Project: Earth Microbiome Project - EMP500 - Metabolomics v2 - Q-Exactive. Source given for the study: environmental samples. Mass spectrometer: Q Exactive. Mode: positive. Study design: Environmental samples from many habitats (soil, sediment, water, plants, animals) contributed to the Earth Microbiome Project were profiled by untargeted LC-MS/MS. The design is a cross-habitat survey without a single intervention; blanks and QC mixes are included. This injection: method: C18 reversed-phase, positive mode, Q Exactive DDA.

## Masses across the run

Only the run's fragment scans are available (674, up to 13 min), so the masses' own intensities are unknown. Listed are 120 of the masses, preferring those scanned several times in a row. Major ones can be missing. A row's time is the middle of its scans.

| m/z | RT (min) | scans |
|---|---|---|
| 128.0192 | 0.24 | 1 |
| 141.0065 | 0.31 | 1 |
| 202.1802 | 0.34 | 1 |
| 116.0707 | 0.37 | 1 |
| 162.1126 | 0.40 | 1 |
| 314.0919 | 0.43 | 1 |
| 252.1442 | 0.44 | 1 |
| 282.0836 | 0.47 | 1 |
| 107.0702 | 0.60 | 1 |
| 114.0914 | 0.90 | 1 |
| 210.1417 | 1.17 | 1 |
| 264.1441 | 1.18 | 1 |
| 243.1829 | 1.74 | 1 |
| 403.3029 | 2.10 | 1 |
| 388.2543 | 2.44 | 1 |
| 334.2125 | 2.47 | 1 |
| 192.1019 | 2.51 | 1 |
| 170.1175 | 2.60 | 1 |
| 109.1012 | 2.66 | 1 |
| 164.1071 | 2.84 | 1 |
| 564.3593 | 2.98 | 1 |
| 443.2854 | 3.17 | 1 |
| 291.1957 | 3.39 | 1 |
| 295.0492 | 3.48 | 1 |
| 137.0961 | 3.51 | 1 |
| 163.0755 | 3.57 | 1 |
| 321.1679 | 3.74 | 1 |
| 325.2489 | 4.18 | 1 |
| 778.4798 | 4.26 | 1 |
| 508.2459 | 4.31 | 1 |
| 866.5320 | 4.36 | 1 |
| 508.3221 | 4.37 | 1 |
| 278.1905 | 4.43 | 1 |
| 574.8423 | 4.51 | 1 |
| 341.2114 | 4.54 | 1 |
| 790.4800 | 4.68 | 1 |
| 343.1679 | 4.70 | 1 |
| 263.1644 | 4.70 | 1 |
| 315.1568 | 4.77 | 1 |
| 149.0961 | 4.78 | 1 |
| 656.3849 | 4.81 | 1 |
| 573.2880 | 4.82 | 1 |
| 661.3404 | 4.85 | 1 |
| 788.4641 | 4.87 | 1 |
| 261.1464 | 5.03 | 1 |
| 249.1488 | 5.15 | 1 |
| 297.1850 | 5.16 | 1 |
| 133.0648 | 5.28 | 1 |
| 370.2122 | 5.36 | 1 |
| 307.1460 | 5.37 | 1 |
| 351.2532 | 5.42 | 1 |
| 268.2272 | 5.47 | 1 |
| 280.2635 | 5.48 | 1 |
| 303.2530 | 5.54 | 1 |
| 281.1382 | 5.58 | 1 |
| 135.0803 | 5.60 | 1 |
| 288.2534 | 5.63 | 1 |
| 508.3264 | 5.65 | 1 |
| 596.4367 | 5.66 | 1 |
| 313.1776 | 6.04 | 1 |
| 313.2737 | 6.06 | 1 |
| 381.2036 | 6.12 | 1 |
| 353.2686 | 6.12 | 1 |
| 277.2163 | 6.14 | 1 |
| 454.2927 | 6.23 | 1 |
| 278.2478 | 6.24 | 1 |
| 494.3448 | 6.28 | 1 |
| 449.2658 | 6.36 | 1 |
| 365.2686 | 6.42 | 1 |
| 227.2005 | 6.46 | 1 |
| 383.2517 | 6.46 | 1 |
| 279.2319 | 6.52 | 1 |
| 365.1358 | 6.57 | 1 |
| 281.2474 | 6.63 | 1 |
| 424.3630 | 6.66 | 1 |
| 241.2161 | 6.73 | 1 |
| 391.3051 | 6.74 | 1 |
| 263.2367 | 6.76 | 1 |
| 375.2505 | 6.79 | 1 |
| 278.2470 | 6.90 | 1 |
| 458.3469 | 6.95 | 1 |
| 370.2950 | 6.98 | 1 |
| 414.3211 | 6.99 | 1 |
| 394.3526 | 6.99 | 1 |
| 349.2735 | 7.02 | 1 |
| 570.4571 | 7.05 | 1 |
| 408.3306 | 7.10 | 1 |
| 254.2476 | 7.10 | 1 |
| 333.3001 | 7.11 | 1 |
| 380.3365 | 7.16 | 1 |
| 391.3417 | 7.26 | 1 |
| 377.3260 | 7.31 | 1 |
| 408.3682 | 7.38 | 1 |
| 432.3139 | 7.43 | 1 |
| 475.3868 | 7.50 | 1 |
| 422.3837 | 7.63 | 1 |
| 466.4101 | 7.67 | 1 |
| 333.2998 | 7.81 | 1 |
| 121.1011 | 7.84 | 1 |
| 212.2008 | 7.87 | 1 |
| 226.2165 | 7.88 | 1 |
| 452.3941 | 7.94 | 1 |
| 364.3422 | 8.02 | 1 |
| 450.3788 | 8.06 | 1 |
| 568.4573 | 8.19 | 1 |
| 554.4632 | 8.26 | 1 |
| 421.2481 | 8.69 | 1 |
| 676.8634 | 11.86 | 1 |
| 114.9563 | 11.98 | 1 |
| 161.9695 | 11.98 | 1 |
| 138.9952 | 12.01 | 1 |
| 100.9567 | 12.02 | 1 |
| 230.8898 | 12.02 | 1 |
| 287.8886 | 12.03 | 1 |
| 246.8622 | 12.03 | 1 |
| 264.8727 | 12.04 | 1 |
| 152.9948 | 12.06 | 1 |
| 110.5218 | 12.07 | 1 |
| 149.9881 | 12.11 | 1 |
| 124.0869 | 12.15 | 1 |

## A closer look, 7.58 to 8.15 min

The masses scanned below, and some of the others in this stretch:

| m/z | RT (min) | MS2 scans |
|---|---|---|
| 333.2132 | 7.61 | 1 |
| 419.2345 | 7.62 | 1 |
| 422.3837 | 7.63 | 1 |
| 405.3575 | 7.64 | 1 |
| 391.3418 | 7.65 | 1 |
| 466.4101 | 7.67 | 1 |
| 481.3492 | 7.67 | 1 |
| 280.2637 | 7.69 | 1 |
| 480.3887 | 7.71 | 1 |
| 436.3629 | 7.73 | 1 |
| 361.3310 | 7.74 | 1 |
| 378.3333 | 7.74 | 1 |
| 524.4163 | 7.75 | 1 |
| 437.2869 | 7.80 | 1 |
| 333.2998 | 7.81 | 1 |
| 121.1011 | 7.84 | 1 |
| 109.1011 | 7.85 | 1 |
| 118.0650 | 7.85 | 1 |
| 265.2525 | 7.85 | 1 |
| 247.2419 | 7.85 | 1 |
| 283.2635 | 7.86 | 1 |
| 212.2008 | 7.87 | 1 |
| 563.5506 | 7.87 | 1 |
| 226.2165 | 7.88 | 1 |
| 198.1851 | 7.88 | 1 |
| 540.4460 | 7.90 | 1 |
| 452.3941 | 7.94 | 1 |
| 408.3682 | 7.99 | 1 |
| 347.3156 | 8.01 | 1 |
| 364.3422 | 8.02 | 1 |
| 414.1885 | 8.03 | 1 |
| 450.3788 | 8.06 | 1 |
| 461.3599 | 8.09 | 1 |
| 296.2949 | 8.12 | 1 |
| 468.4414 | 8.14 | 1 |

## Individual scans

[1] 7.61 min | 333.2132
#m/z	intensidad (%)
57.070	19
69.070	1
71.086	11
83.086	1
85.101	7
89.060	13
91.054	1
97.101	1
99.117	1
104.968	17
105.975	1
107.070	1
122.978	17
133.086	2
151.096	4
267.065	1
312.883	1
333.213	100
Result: Fragments with one fitting formula: 133.086 C6H13O3+, 91.054 C7H7+, 89.060 C4H9O2+, 85.101 C6H13+, 83.086 C6H11+, 71.086 C5H11+, 57.070 C4H9+. Commonly read as 89.060 (polyethylene glycol unit), though other structures fit.

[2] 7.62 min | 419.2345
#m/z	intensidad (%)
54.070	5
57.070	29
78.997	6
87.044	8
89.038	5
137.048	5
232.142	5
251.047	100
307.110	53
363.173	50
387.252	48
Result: [M+H]+ of C24H35O4P; a weak lead is CC(C)(C)c1ccc(OP(=O)(O)Oc2ccccc2C(C)(C)C)c(C(C)(C)C)c1 or something close to it.
Fragment ions: 57.070 C4H9+; 89.038 C7H5+; 251.047 C12H12O4P+; 307.110 C16H20O4P+; 363.173 C20H28O4P+ (C4H8 lost)
Candidates for C24H35O4P [M+H]+, with the chance of each: CC(C)(C)c1ccc(OP(=O)(O)Oc2ccccc2C(C)(C)C)c(C(C)(C)C)c1 0.22; CC(C)(C)c1ccc(OP(=O)(O)Oc2ccc(C(C)(C)C)cc2C(C)(C)C)cc1 (in silico) 0.05; none of these 0.73

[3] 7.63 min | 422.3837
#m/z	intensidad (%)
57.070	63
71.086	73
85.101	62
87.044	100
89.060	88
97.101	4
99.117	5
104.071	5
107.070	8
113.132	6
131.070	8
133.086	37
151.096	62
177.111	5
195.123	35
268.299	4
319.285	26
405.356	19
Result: [M+NH4]+ of C23H48O5; a weak lead is 2-[2-[2-(2-pentadecoxyethoxy)ethoxy]ethoxy]ethanol, CCCCCCCCCCCCCCCOCCOCCOCCOCCO or something close to it.
Fragment ions: 57.070 C4H9+; 71.086 C5H11+; 85.101 C6H13+; 87.044 C4H7O2+; 99.117 C7H15+; 107.070 C4H11O3+; 113.132 C8H17+; 131.070 C6H11O3+; 151.096 C6H15O4+; 195.123 C8H19O5+; 319.285 C18H39O4+
Candidates for C23H48O5 [M+NH4]+, with the chance of each: 2-[2-[2-(2-pentadecoxyethoxy)ethoxy]ethoxy]ethanol, CCCCCCCCCCCCCCCOCCOCCOCCOCCO 0.39; none of these 0.61

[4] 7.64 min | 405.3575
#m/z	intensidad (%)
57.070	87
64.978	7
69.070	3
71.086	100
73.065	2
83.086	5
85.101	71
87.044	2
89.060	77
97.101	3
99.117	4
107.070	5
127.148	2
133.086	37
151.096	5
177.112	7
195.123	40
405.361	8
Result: Appears at about the same time as scan 3, and the two masses fit one molecule, C23H48O5, as [M+NH4]+ there and [M+H]+ here. That would make the ion C23H49O5+.
Fragment ions: 57.070 C4H9+; 71.086 C5H11+; 83.086 C6H11+; 85.101 C6H13+; 99.117 C7H15+; 107.070 C4H11O3+; 151.096 C6H15O4+; 195.123 C8H19O5+; 405.361 C23H49O5+ precursor

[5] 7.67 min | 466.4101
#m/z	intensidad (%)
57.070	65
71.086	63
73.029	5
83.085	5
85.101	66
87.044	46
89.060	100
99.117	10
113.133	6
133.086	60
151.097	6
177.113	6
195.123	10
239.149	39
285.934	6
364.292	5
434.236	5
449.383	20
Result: [M+NH4]+ of C25H52O6; a weak lead is CCCCCCCCCCCCCCCOCCOCCOCCOCCOCCO or something close to it.
Fragment ions: 57.070 C4H9+; 71.086 C5H11+; 73.029 C3H5O2+; 83.085 C6H11+; 85.101 C6H13+; 87.044 C4H7O2+; 99.117 C7H15+; 113.133 C8H17+; 151.097 C6H15O4+; 195.123 C8H19O5+; 239.149 C10H23O6+; 449.383 C25H53O6+ (NH3 lost)

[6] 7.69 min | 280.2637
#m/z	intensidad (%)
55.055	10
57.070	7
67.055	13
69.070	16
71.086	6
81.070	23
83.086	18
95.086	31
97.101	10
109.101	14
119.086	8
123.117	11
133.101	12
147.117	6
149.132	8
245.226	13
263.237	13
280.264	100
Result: Tentatively the lipid FA 18:2 amide (C18H33NO, [M+H]+).
Fragment ions: 55.055 C4H7+; 57.070 C4H9+; 67.055 C5H7+; 69.070 C5H9+; 71.086 C5H11+; 81.070 C6H9+; 83.086 C6H11+; 95.086 C7H11+; 97.101 C7H13+; 109.101 C8H13+; 119.086 C9H11+; 123.117 C9H15+; 133.101 C10H13+; 147.117 C11H15+; 149.132 C11H17+; 245.226 C18H29+ (H2O + NH3 lost); 263.237 C18H31O+ (NH3 lost); 280.264 C18H34NO+ precursor

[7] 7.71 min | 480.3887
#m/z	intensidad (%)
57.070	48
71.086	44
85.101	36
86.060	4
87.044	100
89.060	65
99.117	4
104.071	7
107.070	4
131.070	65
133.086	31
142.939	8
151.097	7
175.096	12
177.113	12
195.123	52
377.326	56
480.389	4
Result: Ion C25H54NO7+, likely [M+NH4]+ of C25H50O7; structure open.
Fragment ions: 57.070 C4H9+; 71.086 C5H11+; 85.101 C6H13+; 87.044 C4H7O2+; 107.070 C4H11O3+; 131.070 C6H11O3+; 151.097 C6H15O4+; 175.096 C8H15O4+; 195.123 C8H19O5+; 377.326 C21H45O5+; 480.389 C25H54NO7+ precursor
Candidates for C25H50O7 [M+NH4]+, with the chance of each: CCCCCCCCCCCCCOCCOCCOCCOCCOCCC(=O)OC 0.22; none of these 0.78

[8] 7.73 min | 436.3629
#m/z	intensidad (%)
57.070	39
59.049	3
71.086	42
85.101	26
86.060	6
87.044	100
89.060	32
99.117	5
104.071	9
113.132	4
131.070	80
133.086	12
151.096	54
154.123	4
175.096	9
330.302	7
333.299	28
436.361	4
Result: Ion formula probably C23H50NO6+.
Fragment ions: 57.070 C4H9+; 71.086 C5H11+; 85.101 C6H13+; 86.060 C4H8NO+; 87.044 C4H7O2+; 99.117 C7H15+; 104.071 C4H10NO2+; 131.070 C6H11O3+; 151.096 C6H15O4+; 175.096 C8H15O4+; 333.299 C19H41O4+; 436.361 C23H50NO6+ precursor
Candidates for C23H46O6 [M+NH4]+, with the chance of each: 2-[2-[2-(2-tridecoxyethoxy)ethoxy]ethoxy]ethyl acetate, CCCCCCCCCCCCCOCCOCCOCCOCCOC(C)=O 0.07; methyl 3-[2-[2-(2-tridecoxyethoxy)ethoxy]ethoxy]propanoate, CCCCCCCCCCCCCOCCOCCOCCOCCC(=O)OC 0.03; none of these 0.90

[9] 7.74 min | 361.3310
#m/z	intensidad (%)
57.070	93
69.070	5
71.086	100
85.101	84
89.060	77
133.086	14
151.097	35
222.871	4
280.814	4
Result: [M+H]+ of C21H44O4; a weak lead is 2-[2-(2-pentadecoxyethoxy)ethoxy]ethanol, CCCCCCCCCCCCCCCOCCOCCOCCO or something close to it. Class: Organooxygen compounds.
Fragment ions: 57.070 C4H9+; 69.070 C5H9+; 71.086 C5H11+; 85.101 C6H13+; 151.097 C6H15O4+
Candidates for C21H44O4 [M+H]+, with the chance of each: 2-[2-(2-pentadecoxyethoxy)ethoxy]ethanol, CCCCCCCCCCCCCCCOCCOCCOCCO 0.38; none of these 0.62

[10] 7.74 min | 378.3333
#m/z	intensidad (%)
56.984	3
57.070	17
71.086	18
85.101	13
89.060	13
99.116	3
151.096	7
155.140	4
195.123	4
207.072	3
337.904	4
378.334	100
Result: Fragments with one fitting formula: 99.116 C7H15+, 89.060 C4H9O2+, 85.101 C6H13+, 71.086 C5H11+, 57.070 C4H9+. Commonly read as 89.060 (polyethylene glycol unit), though other structures fit.

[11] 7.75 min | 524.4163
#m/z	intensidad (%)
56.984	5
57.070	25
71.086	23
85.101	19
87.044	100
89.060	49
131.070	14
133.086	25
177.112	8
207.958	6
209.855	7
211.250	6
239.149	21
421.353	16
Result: Ion formula probably C27H58NO8+. A better scan would help confirm this.
Fragment ions: 57.070 C4H9+; 71.086 C5H11+; 85.101 C6H13+; 87.044 C4H7O2+; 131.070 C6H11O3+; 239.149 C10H23O6+; 421.353 C23H49O6+

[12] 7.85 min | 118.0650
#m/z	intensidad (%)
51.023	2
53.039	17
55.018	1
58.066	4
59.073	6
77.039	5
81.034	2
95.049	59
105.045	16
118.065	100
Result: Ion formula probably C8H8N+.

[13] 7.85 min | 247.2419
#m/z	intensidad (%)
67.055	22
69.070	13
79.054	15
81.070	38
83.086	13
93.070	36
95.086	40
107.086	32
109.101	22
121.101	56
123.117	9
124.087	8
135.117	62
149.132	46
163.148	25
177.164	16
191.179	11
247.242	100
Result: The ion is C18H31+.
Fragment ions: 67.055 C5H7+; 69.070 C5H9+; 79.054 C6H7+; 81.070 C6H9+; 83.086 C6H11+; 93.070 C7H9+; 95.086 C7H11+; 107.086 C8H11+; 109.101 C8H13+; 121.101 C9H13+; 123.117 C9H15+; 135.117 C10H15+; 149.132 C11H17+ (C7H14 lost); 163.148 C12H19+ (C6H12 lost); 177.164 C13H21+ (C5H10 lost); 191.179 C14H23+ (C4H8 lost); 247.242 C18H31+ precursor

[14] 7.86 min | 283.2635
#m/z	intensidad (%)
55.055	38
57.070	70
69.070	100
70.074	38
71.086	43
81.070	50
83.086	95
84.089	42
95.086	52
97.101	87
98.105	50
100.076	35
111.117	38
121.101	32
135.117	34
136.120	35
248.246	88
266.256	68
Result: The ion is C18H35O2+.
Fragment ions: 55.055 C4H7+; 57.070 C4H9+; 69.070 C5H9+; 71.086 C5H11+; 81.070 C6H9+; 83.086 C6H11+; 95.086 C7H11+; 97.101 C7H13+; 111.117 C8H15+; 121.101 C9H13+; 135.117 C10H15+

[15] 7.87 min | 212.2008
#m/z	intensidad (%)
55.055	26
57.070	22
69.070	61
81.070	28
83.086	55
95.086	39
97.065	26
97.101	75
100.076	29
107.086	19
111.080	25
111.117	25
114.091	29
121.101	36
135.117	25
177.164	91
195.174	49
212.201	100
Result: The ion is C13H26NO+.
Fragment ions: 55.055 C4H7+; 57.070 C4H9+; 69.070 C5H9+; 81.070 C6H9+; 83.086 C6H11+; 95.086 C7H11+; 97.065 C6H9O+; 97.101 C7H13+; 100.076 C5H10NO+; 107.086 C8H11+; 111.080 C7H11O+; 111.117 C8H15+; 114.091 C6H12NO+ (C7H14 lost); 135.117 C10H15+; 177.164 C13H21+ (H2O + NH3 lost); 195.174 C13H23O+ (NH3 lost); 212.201 C13H26NO+ precursor

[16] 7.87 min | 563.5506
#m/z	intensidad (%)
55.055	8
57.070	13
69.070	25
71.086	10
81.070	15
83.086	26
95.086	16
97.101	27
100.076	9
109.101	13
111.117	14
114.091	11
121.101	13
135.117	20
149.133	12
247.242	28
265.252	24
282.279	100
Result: The ion is C36H71N2O2+. Class: Fatty Acyls.
Fragment ions: 55.055 C4H7+; 57.070 C4H9+; 69.070 C5H9+; 71.086 C5H11+; 81.070 C6H9+; 83.086 C6H11+; 95.086 C7H11+; 97.101 C7H13+; 100.076 C5H10NO+; 109.101 C8H13+; 111.117 C8H15+; 114.091 C6H12NO+; 121.101 C9H13+; 135.117 C10H15+; 149.133 C11H17+; 247.242 C18H31+; 265.252 C18H33O+; 282.279 C18H36NO+

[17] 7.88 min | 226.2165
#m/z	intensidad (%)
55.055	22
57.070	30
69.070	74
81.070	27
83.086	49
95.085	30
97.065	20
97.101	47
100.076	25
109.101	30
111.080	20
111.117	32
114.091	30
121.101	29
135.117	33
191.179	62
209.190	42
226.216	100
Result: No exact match. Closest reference: FA 18:1 amide ([M+H]+ 282.2791), shifted by -56.0626 (-C4H8). (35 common, 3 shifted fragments) That gives C14H27NO ([M+H]+). Likely change: C4H8 fewer (shorter chain).
Fragment ions: 55.055 C4H7+; 57.070 C4H9+; 69.070 C5H9+; 81.070 C6H9+; 83.086 C6H11+; 95.085 C7H11+; 97.065 C6H9O+; 97.101 C7H13+; 100.076 C5H10NO+; 109.101 C8H13+; 111.080 C7H11O+; 111.117 C8H15+; 114.091 C6H12NO+; 121.101 C9H13+; 191.179 C14H23+ (H2O + NH3 lost); 209.190 C14H25O+ (NH3 lost); 226.216 C14H28NO+ precursor

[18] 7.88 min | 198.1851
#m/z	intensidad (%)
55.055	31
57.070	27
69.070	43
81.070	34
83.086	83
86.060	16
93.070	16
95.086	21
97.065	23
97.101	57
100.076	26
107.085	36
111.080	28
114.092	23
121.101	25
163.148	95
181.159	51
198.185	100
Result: The ion is C12H24NO+.
Fragment ions: 55.055 C4H7+; 57.070 C4H9+; 69.070 C5H9+; 81.070 C6H9+; 83.086 C6H11+; 86.060 C4H8NO+; 93.070 C7H9+; 95.086 C7H11+; 97.065 C6H9O+; 97.101 C7H13+; 100.076 C5H10NO+ (C7H14 lost); 107.085 C8H11+; 111.080 C7H11O+ (C5H13N lost); 114.092 C6H12NO+ (C6H12 lost); 121.101 C9H13+; 163.148 C12H19+ (H2O + NH3 lost); 181.159 C12H21O+ (NH3 lost); 198.185 C12H24NO+ precursor

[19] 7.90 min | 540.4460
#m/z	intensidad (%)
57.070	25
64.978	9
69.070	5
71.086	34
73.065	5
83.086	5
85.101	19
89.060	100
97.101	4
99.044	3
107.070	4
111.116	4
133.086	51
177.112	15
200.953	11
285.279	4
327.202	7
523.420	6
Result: [M+NH4]+ of C28H58O8; a weak lead is CCCCCCCCCCCCCCOCCOCCOCCOCCOCCOCCOCCO or something close to it.
Fragment ions: 57.070 C4H9+; 69.070 C5H9+; 71.086 C5H11+; 73.065 C4H9O+; 83.086 C6H11+; 85.101 C6H13+; 327.202 C14H31O8+; 523.420 C28H59O8+ (NH3 lost)

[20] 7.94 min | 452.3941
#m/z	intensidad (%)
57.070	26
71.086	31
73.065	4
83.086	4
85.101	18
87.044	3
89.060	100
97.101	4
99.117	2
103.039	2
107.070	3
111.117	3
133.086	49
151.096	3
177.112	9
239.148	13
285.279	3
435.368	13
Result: Ion C24H54NO6+, likely [M+NH4]+ of C24H50O6; structure open.
Fragment ions: 57.070 C4H9+; 71.086 C5H11+; 73.065 C4H9O+; 85.101 C6H13+; 239.148 C10H23O6+; 435.368 C24H51O6+ (NH3 lost)
Candidates for C24H50O6 [M+NH4]+, with the chance of each: CCCCCCCCCCCCCCOCCOCCOCCOCCOCCO 0.54; none of these 0.46

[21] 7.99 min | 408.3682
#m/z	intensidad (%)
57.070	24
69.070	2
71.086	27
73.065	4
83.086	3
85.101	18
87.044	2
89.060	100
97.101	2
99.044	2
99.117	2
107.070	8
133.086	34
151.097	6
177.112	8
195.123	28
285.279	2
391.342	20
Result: Ion C22H50NO5+, likely [M+NH4]+ of C22H46O5; structure open. Class: Organooxygen compounds.
Fragment ions: 57.070 C4H9+; 71.086 C5H11+; 85.101 C6H13+; 107.070 C4H11O3+; 151.097 C6H15O4+; 195.123 C8H19O5+; 391.342 C22H47O5+ (NH3 lost)
Candidates for C22H46O5 [M+NH4]+, with the chance of each: 2-[2-[2-(2-tetradecoxyethoxy)ethoxy]ethoxy]ethanol, CCCCCCCCCCCCCCOCCOCCOCCOCCO 0.54; none of these 0.46

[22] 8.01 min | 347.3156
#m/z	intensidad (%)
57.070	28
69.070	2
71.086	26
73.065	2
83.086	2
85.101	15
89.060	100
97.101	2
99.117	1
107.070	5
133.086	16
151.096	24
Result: The ion is C20H43O4+.
Fragment ions: 57.070 C4H9+; 71.086 C5H11+; 85.101 C6H13+; 107.070 C4H11O3+; 151.096 C6H15O4+

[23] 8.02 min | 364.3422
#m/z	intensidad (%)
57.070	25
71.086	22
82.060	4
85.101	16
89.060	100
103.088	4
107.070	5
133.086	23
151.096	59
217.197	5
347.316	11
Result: [M+NH4]+ of C20H42O4; a weak lead is 2-[2-(2-tetradecoxyethoxy)ethoxy]ethanol, CCCCCCCCCCCCCCOCCOCCOCCO or something close to it.
Fragment ions: 57.070 C4H9+; 71.086 C5H11+; 85.101 C6H13+; 107.070 C4H11O3+; 151.096 C6H15O4+; 347.316 C20H43O4+ (NH3 lost)

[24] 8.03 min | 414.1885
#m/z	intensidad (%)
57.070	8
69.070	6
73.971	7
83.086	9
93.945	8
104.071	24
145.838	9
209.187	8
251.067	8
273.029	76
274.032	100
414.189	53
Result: Fragments with one fitting formula: 104.071 C4H10NO2+, 83.086 C6H11+, 69.070 C5H9+.

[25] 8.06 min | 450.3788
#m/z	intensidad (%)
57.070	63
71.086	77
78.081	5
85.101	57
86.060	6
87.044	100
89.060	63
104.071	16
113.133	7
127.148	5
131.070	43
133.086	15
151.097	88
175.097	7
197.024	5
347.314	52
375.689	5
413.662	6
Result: Ion formula probably C24H52NO6+.
Fragment ions: 57.070 C4H9+; 71.086 C5H11+; 85.101 C6H13+; 86.060 C4H8NO+; 87.044 C4H7O2+; 104.071 C4H10NO2+; 113.133 C8H17+; 127.148 C9H19+; 131.070 C6H11O3+; 151.097 C6H15O4+; 175.097 C8H15O4+
Candidates for C24H48O6 [M+NH4]+, with the chance of each: 2-[2-[2-(2-hydroxyethoxy)ethoxy]ethoxy]ethyl hexadecanoate, CCCCCCCCCCCCCCCC(=O)OCCOCCOCCOCCO 0.13; none of these 0.87

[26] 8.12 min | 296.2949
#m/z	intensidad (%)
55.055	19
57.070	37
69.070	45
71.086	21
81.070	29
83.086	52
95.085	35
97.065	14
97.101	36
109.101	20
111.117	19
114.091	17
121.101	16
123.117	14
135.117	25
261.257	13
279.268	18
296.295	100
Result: The ion is C19H38NO+.
Fragment ions: 55.055 C4H7+; 57.070 C4H9+; 69.070 C5H9+; 71.086 C5H11+; 81.070 C6H9+; 83.086 C6H11+; 95.085 C7H11+; 97.065 C6H9O+; 97.101 C7H13+; 109.101 C8H13+; 111.117 C8H15+; 114.091 C6H12NO+; 121.101 C9H13+; 123.117 C9H15+; 135.117 C10H15+; 261.257 C19H33+ (H2O + NH3 lost); 279.268 C19H35O+ (NH3 lost); 296.295 C19H38NO+ precursor

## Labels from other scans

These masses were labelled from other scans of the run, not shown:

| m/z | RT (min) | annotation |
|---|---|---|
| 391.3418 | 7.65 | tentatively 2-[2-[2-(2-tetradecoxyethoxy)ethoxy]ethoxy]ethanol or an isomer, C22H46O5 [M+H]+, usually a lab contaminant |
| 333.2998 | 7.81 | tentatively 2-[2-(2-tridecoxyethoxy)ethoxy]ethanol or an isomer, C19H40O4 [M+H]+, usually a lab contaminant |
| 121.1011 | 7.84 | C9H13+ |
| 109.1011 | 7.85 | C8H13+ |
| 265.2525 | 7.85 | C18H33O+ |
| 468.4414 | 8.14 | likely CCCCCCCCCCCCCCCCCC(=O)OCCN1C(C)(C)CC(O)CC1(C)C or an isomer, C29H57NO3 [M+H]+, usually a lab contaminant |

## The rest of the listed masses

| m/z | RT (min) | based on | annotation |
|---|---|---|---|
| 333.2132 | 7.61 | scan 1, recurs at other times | not assigned (perhaps background, or a peak's tail) |
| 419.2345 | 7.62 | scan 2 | tentatively CC(C)(C)c1ccc(OP(=O)(O)Oc2ccccc2C(C)(C)C)c(C(C)(C)C)c1 or an isomer, C24H35O4P [M+H]+, usually a lab contaminant |
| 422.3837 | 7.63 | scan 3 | tentatively 2-[2-[2-(2-pentadecoxyethoxy)ethoxy]ethoxy]ethanol or an isomer, C23H48O5 [M+NH4]+, usually a lab contaminant |
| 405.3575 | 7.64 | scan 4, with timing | probably [M+H]+ of the molecule that gives 422.3837 (C23H48O5), usually a lab contaminant |
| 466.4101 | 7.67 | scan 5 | tentatively CCCCCCCCCCCCCCCOCCOCCOCCOCCOCCO or an isomer, C25H52O6 [M+NH4]+, usually a lab contaminant |
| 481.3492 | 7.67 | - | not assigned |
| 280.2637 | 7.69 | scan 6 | tentatively FA 18:2 amide, C18H33NO [M+H]+ |
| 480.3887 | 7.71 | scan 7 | probably C25H50O7 [M+NH4]+ |
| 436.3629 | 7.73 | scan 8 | tentatively C23H50NO6+ |
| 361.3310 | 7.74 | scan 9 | tentatively 2-[2-(2-pentadecoxyethoxy)ethoxy]ethanol or an isomer, C21H44O4 [M+H]+, usually a lab contaminant |
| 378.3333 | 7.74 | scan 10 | not assigned |
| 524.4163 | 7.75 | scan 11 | tentatively C27H58NO8+ |
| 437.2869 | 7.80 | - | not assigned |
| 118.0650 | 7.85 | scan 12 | tentatively C8H8N+ |
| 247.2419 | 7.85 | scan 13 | C18H31+ |
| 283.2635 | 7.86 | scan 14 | C18H35O2+ |
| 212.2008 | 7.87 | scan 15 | C13H26NO+ |
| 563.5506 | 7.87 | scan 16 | C36H71N2O2+ |
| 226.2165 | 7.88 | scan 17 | probably C14H27NO [M+H]+ |
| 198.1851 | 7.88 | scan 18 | C12H24NO+ |
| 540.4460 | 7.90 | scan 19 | tentatively CCCCCCCCCCCCCCOCCOCCOCCOCCOCCOCCOCCO or an isomer, C28H58O8 [M+NH4]+, usually a lab contaminant |
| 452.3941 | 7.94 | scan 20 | probably C24H50O6 [M+NH4]+ |
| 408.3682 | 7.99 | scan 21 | probably C22H46O5 [M+NH4]+ |
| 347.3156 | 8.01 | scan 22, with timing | probably [M+H]+ of the molecule that gives 364.3422 (tentatively 2-[2-(2-tetradecoxyethoxy)ethoxy]ethanol or an isomer), usually a lab contaminant |
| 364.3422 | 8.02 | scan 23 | tentatively 2-[2-(2-tetradecoxyethoxy)ethoxy]ethanol or an isomer, C20H42O4 [M+NH4]+, usually a lab contaminant |
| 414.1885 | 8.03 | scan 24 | not assigned |
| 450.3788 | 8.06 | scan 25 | tentatively C24H52NO6+ |
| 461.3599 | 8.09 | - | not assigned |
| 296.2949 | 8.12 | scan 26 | C19H38NO+ |

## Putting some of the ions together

- At 7.63 min, 2 masses probably come from one molecule, tentatively 2-[2-[2-(2-pentadecoxyethoxy)ethoxy]ethoxy]ethanol or an isomer (C23H48O5), usually a lab contaminant: 422.3837 [M+NH4]+ and 405.3575 [M+H]+.
- At 8.02 min, 2 masses probably come from one molecule, tentatively 2-[2-(2-tetradecoxyethoxy)ethoxy]ethanol or an isomer (C20H42O4), usually a lab contaminant: 364.3422 [M+NH4]+ and 347.3156 [M+H]+.